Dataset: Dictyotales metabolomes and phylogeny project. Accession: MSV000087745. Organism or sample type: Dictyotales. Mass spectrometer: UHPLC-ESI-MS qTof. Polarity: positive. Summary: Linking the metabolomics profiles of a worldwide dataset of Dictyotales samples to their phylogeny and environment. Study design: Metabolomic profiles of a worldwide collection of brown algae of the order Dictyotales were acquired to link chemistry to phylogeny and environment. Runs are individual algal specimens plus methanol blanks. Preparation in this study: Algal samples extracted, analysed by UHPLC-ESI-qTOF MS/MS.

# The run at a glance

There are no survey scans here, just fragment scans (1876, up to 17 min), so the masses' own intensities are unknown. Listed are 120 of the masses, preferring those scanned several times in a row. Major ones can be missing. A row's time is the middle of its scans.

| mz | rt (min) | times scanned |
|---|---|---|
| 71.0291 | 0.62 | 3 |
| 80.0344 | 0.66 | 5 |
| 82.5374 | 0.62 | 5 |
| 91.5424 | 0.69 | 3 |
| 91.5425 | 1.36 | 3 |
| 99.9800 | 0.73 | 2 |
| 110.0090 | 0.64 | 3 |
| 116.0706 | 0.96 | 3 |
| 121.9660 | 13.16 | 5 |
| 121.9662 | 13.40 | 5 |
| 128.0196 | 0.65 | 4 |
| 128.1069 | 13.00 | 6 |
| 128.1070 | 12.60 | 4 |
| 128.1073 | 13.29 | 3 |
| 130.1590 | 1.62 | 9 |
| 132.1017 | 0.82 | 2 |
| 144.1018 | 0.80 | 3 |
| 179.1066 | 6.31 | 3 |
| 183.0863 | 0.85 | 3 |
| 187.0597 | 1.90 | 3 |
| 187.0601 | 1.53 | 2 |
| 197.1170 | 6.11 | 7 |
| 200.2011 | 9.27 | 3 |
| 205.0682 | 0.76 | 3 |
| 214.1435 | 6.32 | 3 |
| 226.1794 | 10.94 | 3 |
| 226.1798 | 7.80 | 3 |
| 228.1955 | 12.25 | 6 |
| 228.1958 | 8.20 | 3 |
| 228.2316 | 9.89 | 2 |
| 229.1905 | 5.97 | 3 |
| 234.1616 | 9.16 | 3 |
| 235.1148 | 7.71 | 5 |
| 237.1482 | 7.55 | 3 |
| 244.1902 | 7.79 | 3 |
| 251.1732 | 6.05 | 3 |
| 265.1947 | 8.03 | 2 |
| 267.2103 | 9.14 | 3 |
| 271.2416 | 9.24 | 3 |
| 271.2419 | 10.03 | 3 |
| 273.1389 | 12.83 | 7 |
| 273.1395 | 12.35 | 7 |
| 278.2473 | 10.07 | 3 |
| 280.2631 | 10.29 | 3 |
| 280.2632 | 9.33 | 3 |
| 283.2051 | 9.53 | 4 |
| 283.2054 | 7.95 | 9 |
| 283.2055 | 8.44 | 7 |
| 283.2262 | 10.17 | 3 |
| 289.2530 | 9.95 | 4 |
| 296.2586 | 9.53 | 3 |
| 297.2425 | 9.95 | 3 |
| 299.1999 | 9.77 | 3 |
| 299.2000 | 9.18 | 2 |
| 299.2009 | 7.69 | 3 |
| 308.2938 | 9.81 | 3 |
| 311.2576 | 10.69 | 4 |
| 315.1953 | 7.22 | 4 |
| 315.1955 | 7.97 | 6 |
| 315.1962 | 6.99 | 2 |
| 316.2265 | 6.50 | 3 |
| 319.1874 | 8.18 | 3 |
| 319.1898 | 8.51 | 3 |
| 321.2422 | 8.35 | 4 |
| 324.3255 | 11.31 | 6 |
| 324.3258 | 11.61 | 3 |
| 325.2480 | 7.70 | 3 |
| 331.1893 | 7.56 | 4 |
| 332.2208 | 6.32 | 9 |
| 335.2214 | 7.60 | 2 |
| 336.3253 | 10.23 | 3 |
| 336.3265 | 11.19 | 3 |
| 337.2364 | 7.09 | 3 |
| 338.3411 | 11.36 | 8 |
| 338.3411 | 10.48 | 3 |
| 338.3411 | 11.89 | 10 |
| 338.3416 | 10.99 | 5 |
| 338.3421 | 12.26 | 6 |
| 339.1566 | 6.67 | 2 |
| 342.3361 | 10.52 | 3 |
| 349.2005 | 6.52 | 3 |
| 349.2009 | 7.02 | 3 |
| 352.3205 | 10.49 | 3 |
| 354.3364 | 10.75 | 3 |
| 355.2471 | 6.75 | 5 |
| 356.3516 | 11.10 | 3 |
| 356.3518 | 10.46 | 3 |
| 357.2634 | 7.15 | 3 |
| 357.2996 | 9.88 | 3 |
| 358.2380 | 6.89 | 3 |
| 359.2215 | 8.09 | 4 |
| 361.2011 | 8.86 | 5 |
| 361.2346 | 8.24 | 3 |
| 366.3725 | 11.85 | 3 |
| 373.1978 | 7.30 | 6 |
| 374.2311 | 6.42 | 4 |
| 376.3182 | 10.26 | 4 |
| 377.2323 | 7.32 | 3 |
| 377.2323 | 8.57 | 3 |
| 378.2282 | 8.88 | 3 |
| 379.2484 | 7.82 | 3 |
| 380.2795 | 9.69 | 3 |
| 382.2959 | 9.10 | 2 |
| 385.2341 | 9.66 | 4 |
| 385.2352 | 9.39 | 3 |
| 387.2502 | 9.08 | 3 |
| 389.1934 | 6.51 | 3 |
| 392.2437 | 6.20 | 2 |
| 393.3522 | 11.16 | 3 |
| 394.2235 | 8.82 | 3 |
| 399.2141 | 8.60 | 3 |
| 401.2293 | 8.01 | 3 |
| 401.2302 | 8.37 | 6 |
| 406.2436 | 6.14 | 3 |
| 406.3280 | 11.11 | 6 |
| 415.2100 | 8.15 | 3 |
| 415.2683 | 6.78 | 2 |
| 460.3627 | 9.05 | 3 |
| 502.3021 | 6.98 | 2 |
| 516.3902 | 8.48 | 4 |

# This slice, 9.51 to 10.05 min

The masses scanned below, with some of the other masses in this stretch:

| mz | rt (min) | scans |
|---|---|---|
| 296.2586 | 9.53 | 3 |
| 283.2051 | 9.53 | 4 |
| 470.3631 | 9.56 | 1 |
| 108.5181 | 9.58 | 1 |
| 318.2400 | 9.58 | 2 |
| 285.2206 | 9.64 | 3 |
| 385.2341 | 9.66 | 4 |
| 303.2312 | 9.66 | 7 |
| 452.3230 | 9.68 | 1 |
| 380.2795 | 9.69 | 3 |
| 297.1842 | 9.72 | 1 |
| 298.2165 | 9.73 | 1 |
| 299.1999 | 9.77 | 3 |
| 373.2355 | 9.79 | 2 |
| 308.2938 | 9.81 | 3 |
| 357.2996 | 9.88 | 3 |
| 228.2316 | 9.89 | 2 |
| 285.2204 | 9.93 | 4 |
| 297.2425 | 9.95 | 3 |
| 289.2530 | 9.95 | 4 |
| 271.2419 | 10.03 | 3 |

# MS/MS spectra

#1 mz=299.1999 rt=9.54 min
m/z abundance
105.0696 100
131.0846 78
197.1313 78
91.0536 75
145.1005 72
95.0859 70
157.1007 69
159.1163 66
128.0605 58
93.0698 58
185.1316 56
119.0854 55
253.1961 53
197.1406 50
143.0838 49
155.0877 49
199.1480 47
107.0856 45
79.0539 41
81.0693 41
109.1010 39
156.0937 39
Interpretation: Ion formula C20H27O2+; adduct and structure open. Confidence 1.00.
Assigned peaks: 253.1961 C19H25+ (CH2O2 lost) | 199.1480 C15H19+ (C5H8O2 lost) | 197.1313 C15H17+ (C5H10O2 lost) | 185.1316 C14H17+ (C6H10O2 lost) | 159.1163 C12H15+ (C8H12O2 lost) | 157.1007 C12H13+ (C8H14O2 lost) | 156.0937 C12H12+• | 145.1005 C11H13+ (C9H14O2 lost) | 131.0846 C10H11+ (C10H16O2 lost) | 119.0854 C9H11+ (C11H16O2 lost) | 109.1010 C8H13+ (C12H14O2 lost) | 107.0856 C8H11+ (C12H16O2 lost) | 105.0696 C8H9+ (C12H18O2 lost) | 95.0859 C7H11+ | 93.0698 C7H9+ | 91.0536 C7H7+ | 81.0693 C6H9+ | 79.0539 C6H7+

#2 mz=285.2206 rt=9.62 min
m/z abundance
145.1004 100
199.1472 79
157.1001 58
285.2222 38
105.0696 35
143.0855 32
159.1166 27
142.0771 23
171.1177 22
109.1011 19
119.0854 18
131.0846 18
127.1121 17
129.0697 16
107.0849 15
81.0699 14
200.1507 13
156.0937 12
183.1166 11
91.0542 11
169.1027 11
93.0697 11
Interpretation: Ion formula C20H29O+; adduct and structure open. Confidence 1.00.
Assigned peaks: 285.2222 C20H29O+ precursor | 199.1472 C15H19+ (C5H10O lost) | 183.1166 C14H15+ (C6H14O lost) | 171.1177 C13H15+ (C7H14O lost) | 159.1166 C12H15+ (C8H14O lost) | 156.0937 C12H12+• | 145.1004 C11H13+ (C9H16O lost) | 143.0855 C11H11+ (C9H18O lost) | 142.0771 C11H10+• | 131.0846 C10H11+ (C10H18O lost) | 129.0697 C10H9+ (C10H20O lost) | 127.1121 C8H15O+ (C12H14 lost) | 119.0854 C9H11+ (C11H18O lost) | 109.1011 C8H13+ (C12H16O lost) | 107.0849 C8H11+ (C12H18O lost) | 105.0696 C8H9+ (C12H20O lost) | 93.0697 C7H9+ (C13H20O lost) | 91.0542 C7H7+ (C13H22O lost) | 81.0699 C6H9+

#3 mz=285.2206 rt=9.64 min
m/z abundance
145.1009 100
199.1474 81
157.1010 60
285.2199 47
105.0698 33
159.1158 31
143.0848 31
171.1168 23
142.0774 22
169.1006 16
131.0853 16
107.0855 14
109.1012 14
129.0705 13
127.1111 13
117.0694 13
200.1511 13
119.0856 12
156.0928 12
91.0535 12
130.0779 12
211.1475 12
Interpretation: Ion formula C20H29O+; adduct and structure open. Confidence 1.00.
Assigned peaks: 285.2199 C20H29O+ precursor | 211.1475 C16H19+ (C4H10O lost) | 199.1474 C15H19+ (C5H10O lost) | 171.1168 C13H15+ (C7H14O lost) | 169.1006 C13H13+ (C7H16O lost) | 159.1158 C12H15+ (C8H14O lost) | 157.1010 C12H13+ (C8H16O lost) | 156.0928 C12H12+• | 145.1009 C11H13+ (C9H16O lost) | 143.0848 C11H11+ (C9H18O lost) | 142.0774 C11H10+• | 131.0853 C10H11+ (C10H18O lost) | 130.0779 C10H10+• | 129.0705 C10H9+ (C10H20O lost) | 127.1111 C8H15O+ (C12H14 lost) | 119.0856 C9H11+ (C11H18O lost) | 117.0694 C9H9+ (C11H20O lost) | 109.1012 C8H13+ (C12H16O lost) | 107.0855 C8H11+ (C12H18O lost) | 105.0698 C8H9+ (C12H20O lost) | 91.0535 C7H7+ (C13H22O lost)

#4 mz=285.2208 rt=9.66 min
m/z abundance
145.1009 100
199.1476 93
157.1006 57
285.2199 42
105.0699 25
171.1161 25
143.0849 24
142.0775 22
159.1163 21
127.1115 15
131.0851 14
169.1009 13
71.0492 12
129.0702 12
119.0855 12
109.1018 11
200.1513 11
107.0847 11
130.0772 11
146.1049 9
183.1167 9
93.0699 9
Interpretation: Ion formula C20H29O+; adduct and structure open. Confidence 1.00.
Assigned peaks: 285.2199 C20H29O+ precursor | 199.1476 C15H19+ (C5H10O lost) | 183.1167 C14H15+ (C6H14O lost) | 171.1161 C13H15+ (C7H14O lost) | 169.1009 C13H13+ (C7H16O lost) | 159.1163 C12H15+ (C8H14O lost) | 157.1006 C12H13+ (C8H16O lost) | 145.1009 C11H13+ (C9H16O lost) | 143.0849 C11H11+ (C9H18O lost) | 142.0775 C11H10+• | 131.0851 C10H11+ (C10H18O lost) | 130.0772 C10H10+• | 129.0702 C10H9+ (C10H20O lost) | 127.1115 C8H15O+ (C12H14 lost) | 119.0855 C9H11+ (C11H18O lost) | 109.1018 C8H13+ (C12H16O lost) | 107.0847 C8H11+ (C12H18O lost) | 105.0699 C8H9+ (C12H20O lost) | 93.0699 C7H9+ (C13H20O lost) | 71.0492 C4H7O+

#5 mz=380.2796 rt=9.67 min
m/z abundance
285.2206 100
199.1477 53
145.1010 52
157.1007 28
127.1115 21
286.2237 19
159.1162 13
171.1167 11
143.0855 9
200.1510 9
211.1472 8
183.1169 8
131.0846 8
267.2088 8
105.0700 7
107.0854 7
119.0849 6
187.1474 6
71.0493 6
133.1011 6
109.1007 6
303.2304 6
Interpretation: C22H38NO4+; most likely C22H34O4 as [M+NH4]+. No structure assigned. Confidence 0.99. Class: Prenol lipids.
Assigned peaks: 303.2304 C20H31O2+ (C2H7NO2 lost) | 285.2206 C20H29O+ | 199.1477 C15H19+ | 187.1474 C14H19+ (C8H19NO4 lost) | 183.1169 C14H15+ | 171.1167 C13H15+ | 159.1162 C12H15+ | 157.1007 C12H13+ | 145.1010 C11H13+ | 143.0855 C11H11+ | 133.1011 C10H13+ | 131.0846 C10H11+ | 127.1115 C8H15O+ | 119.0849 C9H11+ | 109.1007 C8H13+ | 107.0854 C8H11+ | 105.0700 C8H9+ | 71.0493 C4H7O+

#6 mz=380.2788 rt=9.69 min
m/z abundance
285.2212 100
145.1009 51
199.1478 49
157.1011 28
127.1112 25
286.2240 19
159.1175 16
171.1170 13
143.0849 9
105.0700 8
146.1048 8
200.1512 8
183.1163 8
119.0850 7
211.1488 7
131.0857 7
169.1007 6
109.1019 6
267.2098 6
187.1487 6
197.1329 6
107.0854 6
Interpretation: C22H38NO4+; most likely C22H34O4 as [M+NH4]+. No structure assigned. Confidence 0.99. Class: Prenol lipids.
Assigned peaks: 285.2212 C20H29O+ | 267.2098 C20H27+ | 199.1478 C15H19+ | 197.1329 C15H17+ | 187.1487 C14H19+ (C8H19NO4 lost) | 183.1163 C14H15+ | 171.1170 C13H15+ | 169.1007 C13H13+ | 159.1175 C12H15+ | 157.1011 C12H13+ | 145.1009 C11H13+ | 143.0849 C11H11+ | 131.0857 C10H11+ | 127.1112 C8H15O+ | 119.0850 C9H11+ | 109.1019 C8H13+ | 107.0854 C8H11+ | 105.0700 C8H9+

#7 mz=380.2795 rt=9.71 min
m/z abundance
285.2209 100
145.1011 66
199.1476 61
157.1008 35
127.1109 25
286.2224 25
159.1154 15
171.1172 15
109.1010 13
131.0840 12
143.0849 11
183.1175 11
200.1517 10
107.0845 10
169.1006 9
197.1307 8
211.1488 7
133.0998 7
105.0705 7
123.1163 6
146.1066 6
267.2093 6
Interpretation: C22H38NO4+; most likely C22H34O4 as [M+NH4]+. No structure assigned. Confidence 0.99. Class: Prenol lipids.
Assigned peaks: 285.2209 C20H29O+ | 267.2093 C20H27+ | 199.1476 C15H19+ | 183.1175 C14H15+ | 171.1172 C13H15+ | 169.1006 C13H13+ | 157.1008 C12H13+ | 145.1011 C11H13+ | 143.0849 C11H11+ | 127.1109 C8H15O+ | 123.1163 C9H15+ | 109.1010 C8H13+ | 105.0705 C8H9+

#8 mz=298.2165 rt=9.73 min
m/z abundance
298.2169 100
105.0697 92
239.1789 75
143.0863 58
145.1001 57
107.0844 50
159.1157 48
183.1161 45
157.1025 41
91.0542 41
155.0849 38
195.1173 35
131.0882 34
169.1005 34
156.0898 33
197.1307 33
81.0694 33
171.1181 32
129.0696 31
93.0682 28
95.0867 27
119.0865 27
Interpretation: Tentative composition C20H28NO+.

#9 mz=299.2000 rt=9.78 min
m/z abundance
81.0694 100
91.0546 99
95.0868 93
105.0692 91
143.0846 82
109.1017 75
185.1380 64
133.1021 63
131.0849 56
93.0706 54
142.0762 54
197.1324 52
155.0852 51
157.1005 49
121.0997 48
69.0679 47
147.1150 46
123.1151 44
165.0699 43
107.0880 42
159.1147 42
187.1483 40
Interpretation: Ion formula C20H27O2+; adduct and structure open. Confidence 1.00.
Assigned peaks: 197.1324 C15H17+ (C5H10O2 lost) | 187.1483 C14H19+ (C6H8O2 lost) | 157.1005 C12H13+ (C8H14O2 lost) | 155.0852 C12H11+ (C8H16O2 lost) | 143.0846 C11H11+ (C9H16O2 lost) | 133.1021 C10H13+ (C10H14O2 lost) | 131.0849 C10H11+ (C10H16O2 lost) | 109.1017 C8H13+ (C12H14O2 lost) | 105.0692 C8H9+ (C12H18O2 lost) | 93.0706 C7H9+ | 91.0546 C7H7+ | 81.0694 C6H9+
Structure candidates, most likely first: 5,6-epoxyretinoate, CC(C=CC12OC1(C)CCCC2(C)C)=CC=CC(C)=CC(=O)O as [M+H-H2O]+, p=0.07 | Norethindrone, C#CC1(O)CCC2C3CCC4=CC(=O)CCC4C3CCC21C as [M+H]+, p=0.04 | Gestronol, CC(=O)C1(O)CCC2C3CCC4=CC(=O)CCC4C3CCC21C as [M+H-H2O]+, p=0.04 | other, p=0.85

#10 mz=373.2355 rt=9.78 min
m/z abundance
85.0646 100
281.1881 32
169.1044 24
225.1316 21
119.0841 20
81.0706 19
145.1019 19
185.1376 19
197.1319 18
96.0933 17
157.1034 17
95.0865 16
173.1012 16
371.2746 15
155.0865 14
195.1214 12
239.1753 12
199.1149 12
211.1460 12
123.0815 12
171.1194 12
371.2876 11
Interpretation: C23H33O4+; most likely C23H32O4 as [M+H]+. No structure assigned.

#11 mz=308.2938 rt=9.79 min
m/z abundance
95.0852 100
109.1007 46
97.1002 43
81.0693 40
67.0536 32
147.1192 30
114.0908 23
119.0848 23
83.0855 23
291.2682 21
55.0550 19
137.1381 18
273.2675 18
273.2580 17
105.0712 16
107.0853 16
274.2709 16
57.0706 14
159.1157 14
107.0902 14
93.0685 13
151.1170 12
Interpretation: Likely the lipid FA 20:2 amide (C20H37NO, [M+H]+). Confidence 0.75.
Assigned peaks: 291.2682 C20H35O+ (NH3 lost) | 273.2580 C20H33+ (H2O + NH3 lost) | 119.0848 C9H11+ | 114.0908 C6H12NO+ (C14H26 lost) | 109.1007 C8H13+ (C12H25NO lost) | 107.0853 C8H11+ | 97.1002 C7H13+ | 95.0852 C7H11+ | 83.0855 C6H11+ | 81.0693 C6H9+ | 67.0536 C5H7+ | 57.0706 C4H9+ | 55.0550 C4H7+

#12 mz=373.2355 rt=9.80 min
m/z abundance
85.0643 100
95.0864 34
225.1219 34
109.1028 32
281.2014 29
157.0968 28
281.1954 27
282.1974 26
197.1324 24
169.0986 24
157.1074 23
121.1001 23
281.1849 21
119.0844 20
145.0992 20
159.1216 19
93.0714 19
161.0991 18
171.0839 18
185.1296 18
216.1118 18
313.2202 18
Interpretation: C23H33O4+; most likely C23H32O4 as [M+H]+. No structure assigned. Much of the strong signal is not assigned to this ion.

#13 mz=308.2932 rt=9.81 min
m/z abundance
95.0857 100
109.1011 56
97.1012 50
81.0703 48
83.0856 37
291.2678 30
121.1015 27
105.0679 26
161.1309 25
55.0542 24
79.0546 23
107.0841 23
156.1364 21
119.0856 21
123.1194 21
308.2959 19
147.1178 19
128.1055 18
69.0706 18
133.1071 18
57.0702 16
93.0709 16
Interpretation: Ion formula C20H38NO+; adduct and structure open. Confidence 0.98.
Assigned peaks: 308.2959 C20H38NO+ precursor | 291.2678 C20H35O+ (NH3 lost) | 121.1015 C9H13+ (C11H25NO lost) | 119.0856 C9H11+ | 109.1011 C8H13+ (C12H25NO lost) | 97.1012 C7H13+ | 95.0857 C7H11+ | 83.0856 C6H11+ | 81.0703 C6H9+ | 79.0546 C6H7+ | 69.0706 C5H9+ | 57.0702 C4H9+ | 55.0542 C4H7+

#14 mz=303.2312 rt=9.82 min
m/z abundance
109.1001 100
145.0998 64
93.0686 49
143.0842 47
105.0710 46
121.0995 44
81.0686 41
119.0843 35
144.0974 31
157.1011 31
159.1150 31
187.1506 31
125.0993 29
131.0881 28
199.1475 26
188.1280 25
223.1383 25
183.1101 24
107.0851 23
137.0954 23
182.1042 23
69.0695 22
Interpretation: Ion formula C20H31O2+; adduct and structure open.

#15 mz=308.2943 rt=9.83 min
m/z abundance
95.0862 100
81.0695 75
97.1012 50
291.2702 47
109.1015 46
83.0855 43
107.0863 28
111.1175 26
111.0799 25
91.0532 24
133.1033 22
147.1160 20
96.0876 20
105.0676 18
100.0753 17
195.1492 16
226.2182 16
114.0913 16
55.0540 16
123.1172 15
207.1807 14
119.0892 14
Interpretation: C20H38NO+; most likely C20H37NO as [M+H]+. No structure assigned. Confidence 0.84.
Assigned peaks: 147.1160 C11H15+ | 123.1172 C9H15+ (C11H23NO lost) | 114.0913 C6H12NO+ (C14H26 lost) | 111.1175 C8H15+ (C12H23NO lost) | 111.0799 C7H11O+ (C13H27N lost) | 109.1015 C8H13+ (C12H25NO lost) | 107.0863 C8H11+ | 100.0753 C5H10NO+ | 97.1012 C7H13+ | 95.0862 C7H11+ | 83.0855 C6H11+ | 81.0695 C6H9+ | 55.0540 C4H7+

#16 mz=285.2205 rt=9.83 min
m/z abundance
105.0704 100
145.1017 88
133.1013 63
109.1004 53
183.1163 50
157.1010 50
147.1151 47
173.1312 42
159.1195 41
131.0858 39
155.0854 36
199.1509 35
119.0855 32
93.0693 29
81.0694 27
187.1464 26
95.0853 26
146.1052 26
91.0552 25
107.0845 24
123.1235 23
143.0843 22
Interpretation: Ion formula C20H29O+; adduct and structure open.

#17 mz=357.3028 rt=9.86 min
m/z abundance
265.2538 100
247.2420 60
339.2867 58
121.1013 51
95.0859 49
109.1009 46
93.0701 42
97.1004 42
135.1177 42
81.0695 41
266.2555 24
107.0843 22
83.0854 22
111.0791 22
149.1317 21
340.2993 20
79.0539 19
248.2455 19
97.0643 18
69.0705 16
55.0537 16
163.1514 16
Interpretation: Low-mass fragments fit 149.1317 C11H17+, 135.1177 C10H15+, 121.1013 C9H13+, 109.1009 C8H13+, 97.1004 C7H13+, 95.0859 C7H11+, 93.0701 C7H9+, 83.0854 C6H11+, 81.0695 C6H9+, 79.0539 C6H7+, 69.0705 C5H9+, 55.0537 C4H7+. No confident formula. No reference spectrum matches.

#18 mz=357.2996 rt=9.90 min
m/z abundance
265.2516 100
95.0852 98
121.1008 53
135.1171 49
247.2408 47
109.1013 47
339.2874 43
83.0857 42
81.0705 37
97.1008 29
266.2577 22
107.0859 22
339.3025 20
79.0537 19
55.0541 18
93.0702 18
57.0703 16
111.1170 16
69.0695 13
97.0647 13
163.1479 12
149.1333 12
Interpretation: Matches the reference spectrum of MG 18:1: C21H40O4, ion [M+H]+. Belongs to monoacylglycerol.
Assigned peaks: 339.2874 C21H39O3+ (H2O lost) | 265.2516 C18H33O+ (C3H8O3 lost) | 247.2408 C18H31+ | 163.1479 C12H19+ | 149.1333 C11H17+ | 135.1171 C10H15+ | 121.1008 C9H13+ | 111.1170 C8H15+ | 109.1013 C8H13+ | 107.0859 C8H11+ | 97.1008 C7H13+ | 97.0647 C6H9O+ | 95.0852 C7H11+ | 93.0702 C7H9+ | 83.0857 C6H11+ | 81.0705 C6H9+ | 79.0537 C6H7+ | 69.0695 C5H9+ | 57.0703 C4H9+ | 55.0541 C4H7+

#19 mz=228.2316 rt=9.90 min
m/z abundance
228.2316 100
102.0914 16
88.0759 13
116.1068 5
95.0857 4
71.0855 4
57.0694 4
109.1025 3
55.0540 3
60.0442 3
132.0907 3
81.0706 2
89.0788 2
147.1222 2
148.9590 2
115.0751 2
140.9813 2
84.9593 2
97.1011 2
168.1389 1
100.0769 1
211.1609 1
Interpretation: [M+H]+ of C14H29NO; a weak lead is Tetradecanamide, CCCCCCCCCCCCCC(N)=O or something close to it. Confidence 0.61.
Assigned peaks: 228.2316 C14H30NO+ precursor | 116.1068 C6H14NO+ (C8H16 lost) | 102.0914 C5H12NO+ (C9H18 lost) | 97.1011 C7H13+ (C7H17NO lost) | 95.0857 C7H11+ | 88.0759 C4H10NO+ (C10H20 lost) | 81.0706 C6H9+ | 71.0855 C5H11+ (C9H19NO lost) | 60.0442 C2H6NO+ (C12H24 lost) | 57.0694 C4H9+ (C10H21NO lost) | 55.0540 C4H7+ (C10H23NO lost)

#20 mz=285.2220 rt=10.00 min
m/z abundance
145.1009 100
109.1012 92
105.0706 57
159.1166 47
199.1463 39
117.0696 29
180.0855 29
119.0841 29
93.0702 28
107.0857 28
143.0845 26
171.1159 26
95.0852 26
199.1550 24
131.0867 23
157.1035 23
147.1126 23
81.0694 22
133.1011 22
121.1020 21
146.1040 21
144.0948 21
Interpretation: Ion formula C20H29O+; adduct and structure open. Confidence 1.00.
Assigned peaks: 171.1159 C13H15+ (C7H14O lost) | 159.1166 C12H15+ (C8H14O lost) | 145.1009 C11H13+ (C9H16O lost) | 133.1011 C10H13+ (C10H16O lost) | 121.1020 C9H13+ (C11H16O lost) | 117.0696 C9H9+ (C11H20O lost) | 109.1012 C8H13+ (C12H16O lost) | 107.0857 C8H11+ (C12H18O lost) | 105.0706 C8H9+ (C12H20O lost) | 95.0852 C7H11+ (C13H18O lost) | 93.0702 C7H9+ (C13H20O lost) | 81.0694 C6H9+

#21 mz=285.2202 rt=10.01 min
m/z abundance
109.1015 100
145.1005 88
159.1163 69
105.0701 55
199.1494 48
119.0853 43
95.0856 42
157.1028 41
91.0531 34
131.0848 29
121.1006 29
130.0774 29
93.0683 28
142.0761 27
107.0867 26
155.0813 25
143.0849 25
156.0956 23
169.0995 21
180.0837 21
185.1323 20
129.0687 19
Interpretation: Ion formula C20H29O+; adduct and structure open. Confidence 1.00.
Assigned peaks: 185.1323 C14H17+ (C6H12O lost) | 159.1163 C12H15+ (C8H14O lost) | 145.1005 C11H13+ (C9H16O lost) | 143.0849 C11H11+ (C9H18O lost) | 131.0848 C10H11+ (C10H18O lost) | 130.0774 C10H10+• | 121.1006 C9H13+ (C11H16O lost) | 119.0853 C9H11+ (C11H18O lost) | 109.1015 C8H13+ (C12H16O lost) | 105.0701 C8H9+ (C12H20O lost) | 95.0856 C7H11+ (C13H18O lost)

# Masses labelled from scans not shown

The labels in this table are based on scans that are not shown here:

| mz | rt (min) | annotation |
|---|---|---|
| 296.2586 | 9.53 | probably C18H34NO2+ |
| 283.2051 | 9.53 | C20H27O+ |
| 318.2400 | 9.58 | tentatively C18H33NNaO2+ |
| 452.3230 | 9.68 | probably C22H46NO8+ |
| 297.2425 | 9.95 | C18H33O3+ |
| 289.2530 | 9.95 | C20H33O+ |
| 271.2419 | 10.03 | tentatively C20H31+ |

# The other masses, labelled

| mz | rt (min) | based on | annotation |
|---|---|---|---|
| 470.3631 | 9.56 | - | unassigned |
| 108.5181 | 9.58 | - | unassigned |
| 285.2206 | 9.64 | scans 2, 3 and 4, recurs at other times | C20H29O+ (perhaps background, or a peak's tail) |
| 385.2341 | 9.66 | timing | probably [M+Na]+ of the molecule that gives 380.2795 (C22H34O4) |
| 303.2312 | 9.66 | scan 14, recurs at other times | probably C20H31O2+ (perhaps background, or a peak's tail) |
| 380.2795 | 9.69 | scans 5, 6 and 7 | probably C22H34O4 [M+NH4]+ |
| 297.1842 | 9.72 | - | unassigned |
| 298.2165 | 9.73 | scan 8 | tentatively C20H28NO+ |
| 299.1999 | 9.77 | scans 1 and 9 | C20H27O2+ |
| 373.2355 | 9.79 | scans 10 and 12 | probably C23H32O4 [M+H]+ |
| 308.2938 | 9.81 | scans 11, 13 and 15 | likely FA 20:2 amide, C20H37NO [M+H]+ |
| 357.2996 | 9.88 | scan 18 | putatively MG 18:1, C21H40O4 [M+H]+ |
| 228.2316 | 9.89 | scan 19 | tentatively Tetradecanamide or an isomer, C14H29NO [M+H]+, usually a lab contaminant |
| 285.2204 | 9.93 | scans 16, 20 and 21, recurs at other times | probably C20H29O+ (perhaps background, or a peak's tail) |

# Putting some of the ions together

- At 9.69 min, 2 masses probably come from one molecule, C22H34O4: 380.2795 [M+NH4]+ and 385.2341 [M+Na]+.